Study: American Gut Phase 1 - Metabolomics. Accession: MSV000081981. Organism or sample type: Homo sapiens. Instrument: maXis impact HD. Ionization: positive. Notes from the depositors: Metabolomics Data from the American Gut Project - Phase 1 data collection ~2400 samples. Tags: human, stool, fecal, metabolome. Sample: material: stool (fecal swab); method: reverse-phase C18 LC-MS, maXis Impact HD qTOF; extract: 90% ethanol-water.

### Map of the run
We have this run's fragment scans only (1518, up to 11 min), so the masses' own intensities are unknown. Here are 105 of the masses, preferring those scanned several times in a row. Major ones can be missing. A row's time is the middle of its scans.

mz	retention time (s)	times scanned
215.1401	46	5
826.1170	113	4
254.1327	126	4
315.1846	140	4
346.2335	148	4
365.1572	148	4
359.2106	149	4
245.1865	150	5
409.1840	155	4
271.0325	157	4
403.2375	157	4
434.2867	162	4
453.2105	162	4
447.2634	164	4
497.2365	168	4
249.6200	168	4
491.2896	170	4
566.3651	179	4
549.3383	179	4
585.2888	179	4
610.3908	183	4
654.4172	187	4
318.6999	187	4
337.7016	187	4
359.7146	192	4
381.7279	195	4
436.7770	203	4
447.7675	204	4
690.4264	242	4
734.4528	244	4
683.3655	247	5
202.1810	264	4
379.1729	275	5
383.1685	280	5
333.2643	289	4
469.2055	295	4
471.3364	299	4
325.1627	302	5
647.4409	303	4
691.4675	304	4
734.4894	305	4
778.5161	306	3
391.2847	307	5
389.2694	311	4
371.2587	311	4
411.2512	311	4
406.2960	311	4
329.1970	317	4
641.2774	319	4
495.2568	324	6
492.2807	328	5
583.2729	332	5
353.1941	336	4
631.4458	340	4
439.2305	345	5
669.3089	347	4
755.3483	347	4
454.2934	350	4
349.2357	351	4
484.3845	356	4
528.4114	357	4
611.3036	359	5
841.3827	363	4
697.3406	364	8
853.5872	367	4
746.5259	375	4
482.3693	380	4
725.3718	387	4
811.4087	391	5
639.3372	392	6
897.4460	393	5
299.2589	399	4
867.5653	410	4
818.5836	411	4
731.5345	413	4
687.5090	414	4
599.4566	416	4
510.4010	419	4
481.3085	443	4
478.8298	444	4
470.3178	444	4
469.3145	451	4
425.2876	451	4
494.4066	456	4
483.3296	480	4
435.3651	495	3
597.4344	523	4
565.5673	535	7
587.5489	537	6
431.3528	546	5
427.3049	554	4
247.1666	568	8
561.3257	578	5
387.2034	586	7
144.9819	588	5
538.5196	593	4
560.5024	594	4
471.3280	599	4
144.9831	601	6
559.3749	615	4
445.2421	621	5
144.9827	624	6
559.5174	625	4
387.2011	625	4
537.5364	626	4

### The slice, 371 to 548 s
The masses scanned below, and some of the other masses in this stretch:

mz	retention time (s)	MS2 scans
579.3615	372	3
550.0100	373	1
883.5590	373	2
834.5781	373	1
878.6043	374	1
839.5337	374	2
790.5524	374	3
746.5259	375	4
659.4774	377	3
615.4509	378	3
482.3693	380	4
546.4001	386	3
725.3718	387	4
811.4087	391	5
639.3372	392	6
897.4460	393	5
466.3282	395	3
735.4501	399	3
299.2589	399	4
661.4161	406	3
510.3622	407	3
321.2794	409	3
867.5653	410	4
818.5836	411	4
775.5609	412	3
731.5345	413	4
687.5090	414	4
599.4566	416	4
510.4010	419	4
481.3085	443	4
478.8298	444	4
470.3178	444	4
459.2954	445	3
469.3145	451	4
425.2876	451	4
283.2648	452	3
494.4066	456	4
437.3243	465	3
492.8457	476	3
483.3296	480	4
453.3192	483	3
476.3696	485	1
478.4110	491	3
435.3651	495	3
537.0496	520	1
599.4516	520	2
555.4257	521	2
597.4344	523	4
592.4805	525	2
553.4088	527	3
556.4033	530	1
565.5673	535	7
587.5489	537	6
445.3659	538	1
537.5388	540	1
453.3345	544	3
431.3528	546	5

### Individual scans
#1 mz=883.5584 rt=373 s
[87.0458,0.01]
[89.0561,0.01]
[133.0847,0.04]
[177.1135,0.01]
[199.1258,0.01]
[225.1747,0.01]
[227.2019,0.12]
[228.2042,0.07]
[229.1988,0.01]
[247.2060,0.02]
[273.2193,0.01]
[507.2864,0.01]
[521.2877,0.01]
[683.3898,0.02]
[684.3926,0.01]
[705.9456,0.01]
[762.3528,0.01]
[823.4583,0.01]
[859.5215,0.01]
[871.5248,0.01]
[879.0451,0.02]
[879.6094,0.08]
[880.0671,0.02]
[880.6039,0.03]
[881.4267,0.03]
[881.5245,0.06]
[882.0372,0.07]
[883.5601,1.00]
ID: Tentative composition C42H84NaO17+.

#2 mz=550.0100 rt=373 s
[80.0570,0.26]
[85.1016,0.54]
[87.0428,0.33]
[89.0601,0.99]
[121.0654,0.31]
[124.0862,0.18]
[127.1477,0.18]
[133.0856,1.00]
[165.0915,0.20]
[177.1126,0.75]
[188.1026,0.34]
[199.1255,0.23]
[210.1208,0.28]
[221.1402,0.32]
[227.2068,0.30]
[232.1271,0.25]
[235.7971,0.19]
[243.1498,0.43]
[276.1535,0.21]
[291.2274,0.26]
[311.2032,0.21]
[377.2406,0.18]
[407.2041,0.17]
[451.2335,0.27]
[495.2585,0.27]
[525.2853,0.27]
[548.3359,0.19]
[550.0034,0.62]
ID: By mass alone: 165.0915 C10H13O2+, 127.1477 C9H19+, 124.0862 C6H10N3+, 121.0654 C8H9O+, 89.0601 C4H9O2+, 85.1016 C6H13+. No formula scored well. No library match.

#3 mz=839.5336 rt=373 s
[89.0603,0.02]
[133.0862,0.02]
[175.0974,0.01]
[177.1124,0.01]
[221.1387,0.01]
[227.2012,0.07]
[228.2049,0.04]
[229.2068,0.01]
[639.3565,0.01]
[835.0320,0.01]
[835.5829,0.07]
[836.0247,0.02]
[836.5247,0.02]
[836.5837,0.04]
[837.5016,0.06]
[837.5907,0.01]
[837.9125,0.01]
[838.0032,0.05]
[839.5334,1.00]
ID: [M+Na]+ of C40H80O16; a weak lead is CCCCCCCCCCCC(=O)OCCOCCOCCOCCOCCOCCOCCOCCOCCOCCOCCOCCOCCOCCO or something close to it.

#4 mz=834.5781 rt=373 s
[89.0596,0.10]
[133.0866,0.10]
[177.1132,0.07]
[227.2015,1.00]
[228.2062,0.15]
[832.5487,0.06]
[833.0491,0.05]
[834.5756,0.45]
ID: Comes out with scan 3, and the two masses fit one molecule, C40H80O16, as [M+Na]+ there and [M+NH4]+ here. Likely CCCCCCCCCCCC(=O)OCCOCCOCCOCCOCCOCCOCCOCCOCCOCCOCCOCCOCCOCCO or a close isomer (C40H80O16, [M+NH4]+).
Peak formulas, by exact mass:
89.0596 = C4H9O2+
133.0866 = C6H13O3+
227.2015 = C14H27O2+
834.5756 = C40H84NO16+ precursor

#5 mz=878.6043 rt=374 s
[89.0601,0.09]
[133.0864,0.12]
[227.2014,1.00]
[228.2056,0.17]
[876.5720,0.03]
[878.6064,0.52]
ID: Likely CCCCCCCCCCCC(=O)OCCOCCOCCOCCOCCOCCOCCOCCOCCOCCOCCOCCOCCOCCOCCO or a close isomer (C42H84O17, [M+NH4]+).
Peak formulas, by exact mass:
89.0601 = C4H9O2+
133.0864 = C6H13O3+
227.2014 = C14H27O2+
878.6064 = C42H88NO17+ precursor

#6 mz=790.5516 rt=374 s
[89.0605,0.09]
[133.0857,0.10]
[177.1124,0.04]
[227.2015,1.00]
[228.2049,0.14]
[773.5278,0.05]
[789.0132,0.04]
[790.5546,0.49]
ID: Likely CCCCCCCCCCCC(=O)OCCOCCOCCOCCOCCOCCOCCOCCOCCOCCOCCOCCOCCO or a close isomer (C38H76O15, [M+NH4]+).
Peak formulas, by exact mass:
89.0605 = C4H9O2+
133.0857 = C6H13O3+
227.2015 = C14H27O2+
773.5278 = C38H77O15+
790.5546 = C38H80NO15+ precursor

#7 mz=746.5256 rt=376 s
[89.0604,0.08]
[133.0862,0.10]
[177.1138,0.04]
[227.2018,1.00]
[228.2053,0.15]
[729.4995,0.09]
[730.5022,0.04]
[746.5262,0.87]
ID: Composition C36H76NO14+; not identified further.

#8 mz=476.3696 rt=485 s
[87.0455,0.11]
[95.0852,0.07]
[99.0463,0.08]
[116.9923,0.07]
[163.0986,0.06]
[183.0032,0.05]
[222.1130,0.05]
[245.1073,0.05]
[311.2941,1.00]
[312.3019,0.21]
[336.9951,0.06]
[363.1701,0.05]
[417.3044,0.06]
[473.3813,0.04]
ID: By mass alone: 95.0852 C7H11+. Ranked ion formulas (unconfirmed): C24H50N3O6+, score 0.16. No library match.

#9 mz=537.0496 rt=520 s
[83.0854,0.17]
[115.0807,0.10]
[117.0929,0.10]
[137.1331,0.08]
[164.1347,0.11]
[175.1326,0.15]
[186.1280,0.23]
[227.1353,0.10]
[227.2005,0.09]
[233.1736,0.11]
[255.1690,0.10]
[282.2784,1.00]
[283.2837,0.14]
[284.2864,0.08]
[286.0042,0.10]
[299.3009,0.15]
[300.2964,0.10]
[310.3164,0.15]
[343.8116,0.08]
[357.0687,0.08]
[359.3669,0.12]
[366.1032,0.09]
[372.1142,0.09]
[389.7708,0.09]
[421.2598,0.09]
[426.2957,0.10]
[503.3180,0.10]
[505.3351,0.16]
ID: By mass alone: 137.1331 C10H17+, 83.0854 C6H11+. No formula scored well. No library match.

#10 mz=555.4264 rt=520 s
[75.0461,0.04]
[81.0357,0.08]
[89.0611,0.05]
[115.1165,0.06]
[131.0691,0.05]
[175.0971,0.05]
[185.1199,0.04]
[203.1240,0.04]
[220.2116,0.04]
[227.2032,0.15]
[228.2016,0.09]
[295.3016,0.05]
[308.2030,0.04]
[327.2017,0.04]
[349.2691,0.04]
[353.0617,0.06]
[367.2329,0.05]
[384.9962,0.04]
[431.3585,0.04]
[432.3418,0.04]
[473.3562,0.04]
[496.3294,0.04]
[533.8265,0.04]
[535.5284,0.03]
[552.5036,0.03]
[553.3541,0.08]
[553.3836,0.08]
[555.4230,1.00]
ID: Tentative composition C30H60NaO7+. This scan alone may not settle the call.

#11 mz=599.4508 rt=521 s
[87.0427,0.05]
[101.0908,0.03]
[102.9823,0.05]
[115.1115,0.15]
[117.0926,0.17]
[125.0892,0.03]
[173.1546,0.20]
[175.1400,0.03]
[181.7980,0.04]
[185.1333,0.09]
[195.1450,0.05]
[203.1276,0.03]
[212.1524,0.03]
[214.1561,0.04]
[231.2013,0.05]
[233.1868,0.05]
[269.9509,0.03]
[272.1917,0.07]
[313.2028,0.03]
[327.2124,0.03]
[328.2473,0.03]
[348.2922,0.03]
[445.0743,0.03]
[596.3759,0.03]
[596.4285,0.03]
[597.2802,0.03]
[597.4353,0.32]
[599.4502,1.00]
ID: Tentative composition C32H64NaO8+. Another ion of the same compound would help confirm this.

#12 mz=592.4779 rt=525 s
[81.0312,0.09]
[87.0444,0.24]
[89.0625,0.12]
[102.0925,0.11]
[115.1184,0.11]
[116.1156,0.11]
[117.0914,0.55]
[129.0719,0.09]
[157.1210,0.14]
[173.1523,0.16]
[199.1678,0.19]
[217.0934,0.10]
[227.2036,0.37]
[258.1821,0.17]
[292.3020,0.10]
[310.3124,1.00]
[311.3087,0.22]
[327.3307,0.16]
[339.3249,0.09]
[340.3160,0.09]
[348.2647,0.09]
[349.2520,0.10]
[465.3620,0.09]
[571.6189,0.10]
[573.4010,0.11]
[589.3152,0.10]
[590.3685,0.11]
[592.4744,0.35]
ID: Tentative composition C32H66NO8+. This scan alone may not settle the call.

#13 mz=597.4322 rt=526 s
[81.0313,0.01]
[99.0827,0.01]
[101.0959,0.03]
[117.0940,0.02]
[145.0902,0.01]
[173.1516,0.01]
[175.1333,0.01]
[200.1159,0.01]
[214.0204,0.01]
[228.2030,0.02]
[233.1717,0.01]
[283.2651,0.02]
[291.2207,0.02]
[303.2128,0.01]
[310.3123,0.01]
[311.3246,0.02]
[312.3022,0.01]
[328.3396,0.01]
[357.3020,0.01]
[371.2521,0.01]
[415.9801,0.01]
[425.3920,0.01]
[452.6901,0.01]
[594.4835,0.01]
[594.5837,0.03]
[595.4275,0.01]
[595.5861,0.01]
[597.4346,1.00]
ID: Tentative composition C32H62NaO8+. Another ion of the same compound would help confirm this.

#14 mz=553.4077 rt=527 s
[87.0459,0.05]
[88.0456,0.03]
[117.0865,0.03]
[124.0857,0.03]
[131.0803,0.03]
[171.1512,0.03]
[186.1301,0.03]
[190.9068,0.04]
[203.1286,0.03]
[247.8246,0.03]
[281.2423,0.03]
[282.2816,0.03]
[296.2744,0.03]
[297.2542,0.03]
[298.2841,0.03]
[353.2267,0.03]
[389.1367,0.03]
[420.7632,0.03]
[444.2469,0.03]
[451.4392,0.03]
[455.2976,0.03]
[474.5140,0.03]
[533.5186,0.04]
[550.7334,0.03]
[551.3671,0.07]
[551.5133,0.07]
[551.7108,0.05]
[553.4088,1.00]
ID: Tentative composition C30H58NaO7+. This scan alone may not settle the call.

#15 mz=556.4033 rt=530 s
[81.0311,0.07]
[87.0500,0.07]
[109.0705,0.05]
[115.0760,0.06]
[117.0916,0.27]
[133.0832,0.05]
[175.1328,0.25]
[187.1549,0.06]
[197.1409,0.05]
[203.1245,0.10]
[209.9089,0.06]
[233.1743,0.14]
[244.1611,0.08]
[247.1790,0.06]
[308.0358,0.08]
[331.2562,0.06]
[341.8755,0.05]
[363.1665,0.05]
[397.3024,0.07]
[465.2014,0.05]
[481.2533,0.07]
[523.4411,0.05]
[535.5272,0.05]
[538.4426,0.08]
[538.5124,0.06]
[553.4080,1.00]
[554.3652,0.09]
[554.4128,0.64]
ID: By mass alone: 117.0916 C6H13O2+, 115.0760 C6H11O2+. No formula scored well. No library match.

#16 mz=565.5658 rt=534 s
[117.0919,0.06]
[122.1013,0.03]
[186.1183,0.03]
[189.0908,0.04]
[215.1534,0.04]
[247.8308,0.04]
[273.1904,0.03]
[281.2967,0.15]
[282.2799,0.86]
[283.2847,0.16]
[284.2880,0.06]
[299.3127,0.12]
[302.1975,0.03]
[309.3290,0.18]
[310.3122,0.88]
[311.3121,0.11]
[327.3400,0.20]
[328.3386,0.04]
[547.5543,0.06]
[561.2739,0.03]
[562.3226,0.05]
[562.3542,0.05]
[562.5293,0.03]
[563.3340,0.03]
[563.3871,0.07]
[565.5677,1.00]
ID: Composition C36H73N2O2+; not identified further. This scan alone may not settle the call.

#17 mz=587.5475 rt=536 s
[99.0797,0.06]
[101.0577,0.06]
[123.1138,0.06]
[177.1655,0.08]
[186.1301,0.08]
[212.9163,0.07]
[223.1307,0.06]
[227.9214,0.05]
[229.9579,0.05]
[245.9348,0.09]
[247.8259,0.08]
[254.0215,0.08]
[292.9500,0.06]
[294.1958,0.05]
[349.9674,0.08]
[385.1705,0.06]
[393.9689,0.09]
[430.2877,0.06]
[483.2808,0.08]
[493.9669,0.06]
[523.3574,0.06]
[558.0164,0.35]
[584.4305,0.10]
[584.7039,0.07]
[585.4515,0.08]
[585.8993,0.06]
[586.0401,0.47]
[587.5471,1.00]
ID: Tentative composition C36H72N2NaO2+. Another ion of the same compound would help confirm this.

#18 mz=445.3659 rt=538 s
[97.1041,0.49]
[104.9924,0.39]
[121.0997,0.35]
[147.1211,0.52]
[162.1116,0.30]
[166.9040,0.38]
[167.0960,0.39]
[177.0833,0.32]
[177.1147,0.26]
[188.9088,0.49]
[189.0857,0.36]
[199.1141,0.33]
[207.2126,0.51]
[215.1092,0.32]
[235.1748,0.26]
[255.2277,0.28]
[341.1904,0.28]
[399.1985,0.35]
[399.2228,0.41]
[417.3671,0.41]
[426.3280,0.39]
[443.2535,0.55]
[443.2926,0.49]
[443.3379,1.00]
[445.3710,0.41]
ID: Tentative composition C29H49O3+. This scan alone may not settle the call.

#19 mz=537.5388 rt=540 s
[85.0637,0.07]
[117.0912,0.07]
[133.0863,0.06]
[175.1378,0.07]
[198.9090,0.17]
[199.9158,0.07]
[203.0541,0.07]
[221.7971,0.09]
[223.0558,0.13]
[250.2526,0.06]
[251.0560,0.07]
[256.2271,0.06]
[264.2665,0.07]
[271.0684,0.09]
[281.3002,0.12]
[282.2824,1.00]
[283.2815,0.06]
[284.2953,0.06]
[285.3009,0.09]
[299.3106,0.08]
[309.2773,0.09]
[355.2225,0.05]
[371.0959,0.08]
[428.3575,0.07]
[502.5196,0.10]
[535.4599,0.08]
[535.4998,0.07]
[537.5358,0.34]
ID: Tentative composition C34H69N2O2+. This scan alone may not settle the call. Some main peaks are unassigned, so the spectrum may be mixed.

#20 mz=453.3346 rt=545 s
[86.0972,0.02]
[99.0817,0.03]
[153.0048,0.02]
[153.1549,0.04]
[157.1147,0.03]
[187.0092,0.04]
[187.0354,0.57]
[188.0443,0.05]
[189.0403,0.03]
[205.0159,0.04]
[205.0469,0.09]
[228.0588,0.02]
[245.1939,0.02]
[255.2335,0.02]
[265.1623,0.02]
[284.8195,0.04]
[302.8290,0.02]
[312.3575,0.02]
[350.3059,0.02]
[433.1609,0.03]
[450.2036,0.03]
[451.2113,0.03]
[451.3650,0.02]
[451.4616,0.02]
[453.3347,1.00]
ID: Tentative composition C30H45O3+. This scan alone may not settle the call.

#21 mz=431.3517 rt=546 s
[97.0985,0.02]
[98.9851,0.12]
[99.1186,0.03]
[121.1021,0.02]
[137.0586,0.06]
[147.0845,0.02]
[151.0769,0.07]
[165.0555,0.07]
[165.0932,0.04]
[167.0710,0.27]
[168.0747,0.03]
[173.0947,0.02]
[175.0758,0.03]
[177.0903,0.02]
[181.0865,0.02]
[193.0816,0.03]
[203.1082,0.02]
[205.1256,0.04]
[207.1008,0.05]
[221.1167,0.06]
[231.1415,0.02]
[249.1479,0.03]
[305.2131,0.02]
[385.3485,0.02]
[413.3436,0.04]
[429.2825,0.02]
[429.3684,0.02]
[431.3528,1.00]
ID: Tentative composition C28H47O3+. This scan alone may not settle the call.

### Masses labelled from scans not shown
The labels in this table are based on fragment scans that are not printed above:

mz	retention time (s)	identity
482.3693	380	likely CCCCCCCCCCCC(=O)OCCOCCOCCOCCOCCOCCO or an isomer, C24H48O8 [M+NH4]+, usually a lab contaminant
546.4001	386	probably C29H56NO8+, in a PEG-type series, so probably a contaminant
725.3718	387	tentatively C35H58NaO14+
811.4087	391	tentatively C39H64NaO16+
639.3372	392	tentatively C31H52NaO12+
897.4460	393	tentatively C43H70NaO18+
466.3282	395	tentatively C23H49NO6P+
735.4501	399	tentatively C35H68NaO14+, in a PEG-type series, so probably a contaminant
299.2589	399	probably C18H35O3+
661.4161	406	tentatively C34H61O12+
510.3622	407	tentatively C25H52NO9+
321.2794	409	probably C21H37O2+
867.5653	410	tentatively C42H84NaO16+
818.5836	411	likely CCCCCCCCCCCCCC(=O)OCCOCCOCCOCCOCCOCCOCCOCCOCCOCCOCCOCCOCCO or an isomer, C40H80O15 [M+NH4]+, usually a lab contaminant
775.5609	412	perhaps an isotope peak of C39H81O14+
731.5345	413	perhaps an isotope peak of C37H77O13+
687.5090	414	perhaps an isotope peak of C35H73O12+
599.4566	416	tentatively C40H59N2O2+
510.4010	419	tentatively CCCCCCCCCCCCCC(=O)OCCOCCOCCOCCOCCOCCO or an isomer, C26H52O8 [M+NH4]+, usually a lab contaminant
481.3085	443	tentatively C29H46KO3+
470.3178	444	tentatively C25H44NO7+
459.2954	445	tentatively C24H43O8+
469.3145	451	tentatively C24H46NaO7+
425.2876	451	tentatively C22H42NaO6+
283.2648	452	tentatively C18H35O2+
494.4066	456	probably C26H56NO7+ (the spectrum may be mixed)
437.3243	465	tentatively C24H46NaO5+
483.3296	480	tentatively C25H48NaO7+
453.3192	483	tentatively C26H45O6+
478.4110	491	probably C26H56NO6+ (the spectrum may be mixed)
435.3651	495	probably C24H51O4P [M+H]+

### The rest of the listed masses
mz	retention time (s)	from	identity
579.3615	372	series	likely a PEG-type polymer or detergent, in a series 44.026 Da apart in neutral mass
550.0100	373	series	likely a PEG-type polymer or detergent, in a series 44.026 Da apart in neutral mass
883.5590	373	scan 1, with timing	probably [M+Na]+ of the molecule that gives 878.6043 (C42H84O17), usually a lab contaminant
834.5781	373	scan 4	likely CCCCCCCCCCCC(=O)OCCOCCOCCOCCOCCOCCOCCOCCOCCOCCOCCOCCOCCOCCO or an isomer, C40H80O16 [M+NH4]+, usually a lab contaminant
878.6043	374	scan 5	likely CCCCCCCCCCCC(=O)OCCOCCOCCOCCOCCOCCOCCOCCOCCOCCOCCOCCOCCOCCOCCO or an isomer, C42H84O17 [M+NH4]+, usually a lab contaminant
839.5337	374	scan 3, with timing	probably [M+Na]+ of the molecule that gives 834.5781 (C40H80O16), usually a lab contaminant
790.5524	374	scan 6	likely CCCCCCCCCCCC(=O)OCCOCCOCCOCCOCCOCCOCCOCCOCCOCCOCCOCCOCCO or an isomer, C38H76O15 [M+NH4]+, usually a lab contaminant
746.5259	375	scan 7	probably C36H76NO14+
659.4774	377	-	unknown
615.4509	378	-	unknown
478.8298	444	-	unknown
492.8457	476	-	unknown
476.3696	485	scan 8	unknown
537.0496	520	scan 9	unknown
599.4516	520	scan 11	tentatively C32H64NaO8+
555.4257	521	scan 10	tentatively C30H60NaO7+
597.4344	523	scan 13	tentatively C32H62NaO8+
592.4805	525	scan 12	tentatively C32H66NO8+
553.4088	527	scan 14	tentatively C30H58NaO7+
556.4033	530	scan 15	unknown
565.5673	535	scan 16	probably C36H73N2O2+
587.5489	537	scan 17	tentatively C36H72N2NaO2+
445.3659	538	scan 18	tentatively C29H49O3+
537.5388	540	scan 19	tentatively C34H69N2O2+ (the spectrum may be mixed)
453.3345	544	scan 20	tentatively C30H45O3+
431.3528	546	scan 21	tentatively C28H47O3+

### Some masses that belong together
- At 373 s, 2 masses probably come from one molecule, likely CCCCCCCCCCCC(=O)OCCOCCOCCOCCOCCOCCOCCOCCOCCOCCOCCOCCOCCOCCO or an isomer (C40H80O16), usually a lab contaminant: 834.5781 [M+NH4]+ and 839.5337 [M+Na]+.
- At 374 s, 2 masses probably come from one molecule, likely CCCCCCCCCCCC(=O)OCCOCCOCCOCCOCCOCCOCCOCCOCCOCCOCCOCCOCCOCCOCCO or an isomer (C42H84O17), usually a lab contaminant: 878.6043 [M+NH4]+ and 883.5590 [M+Na]+.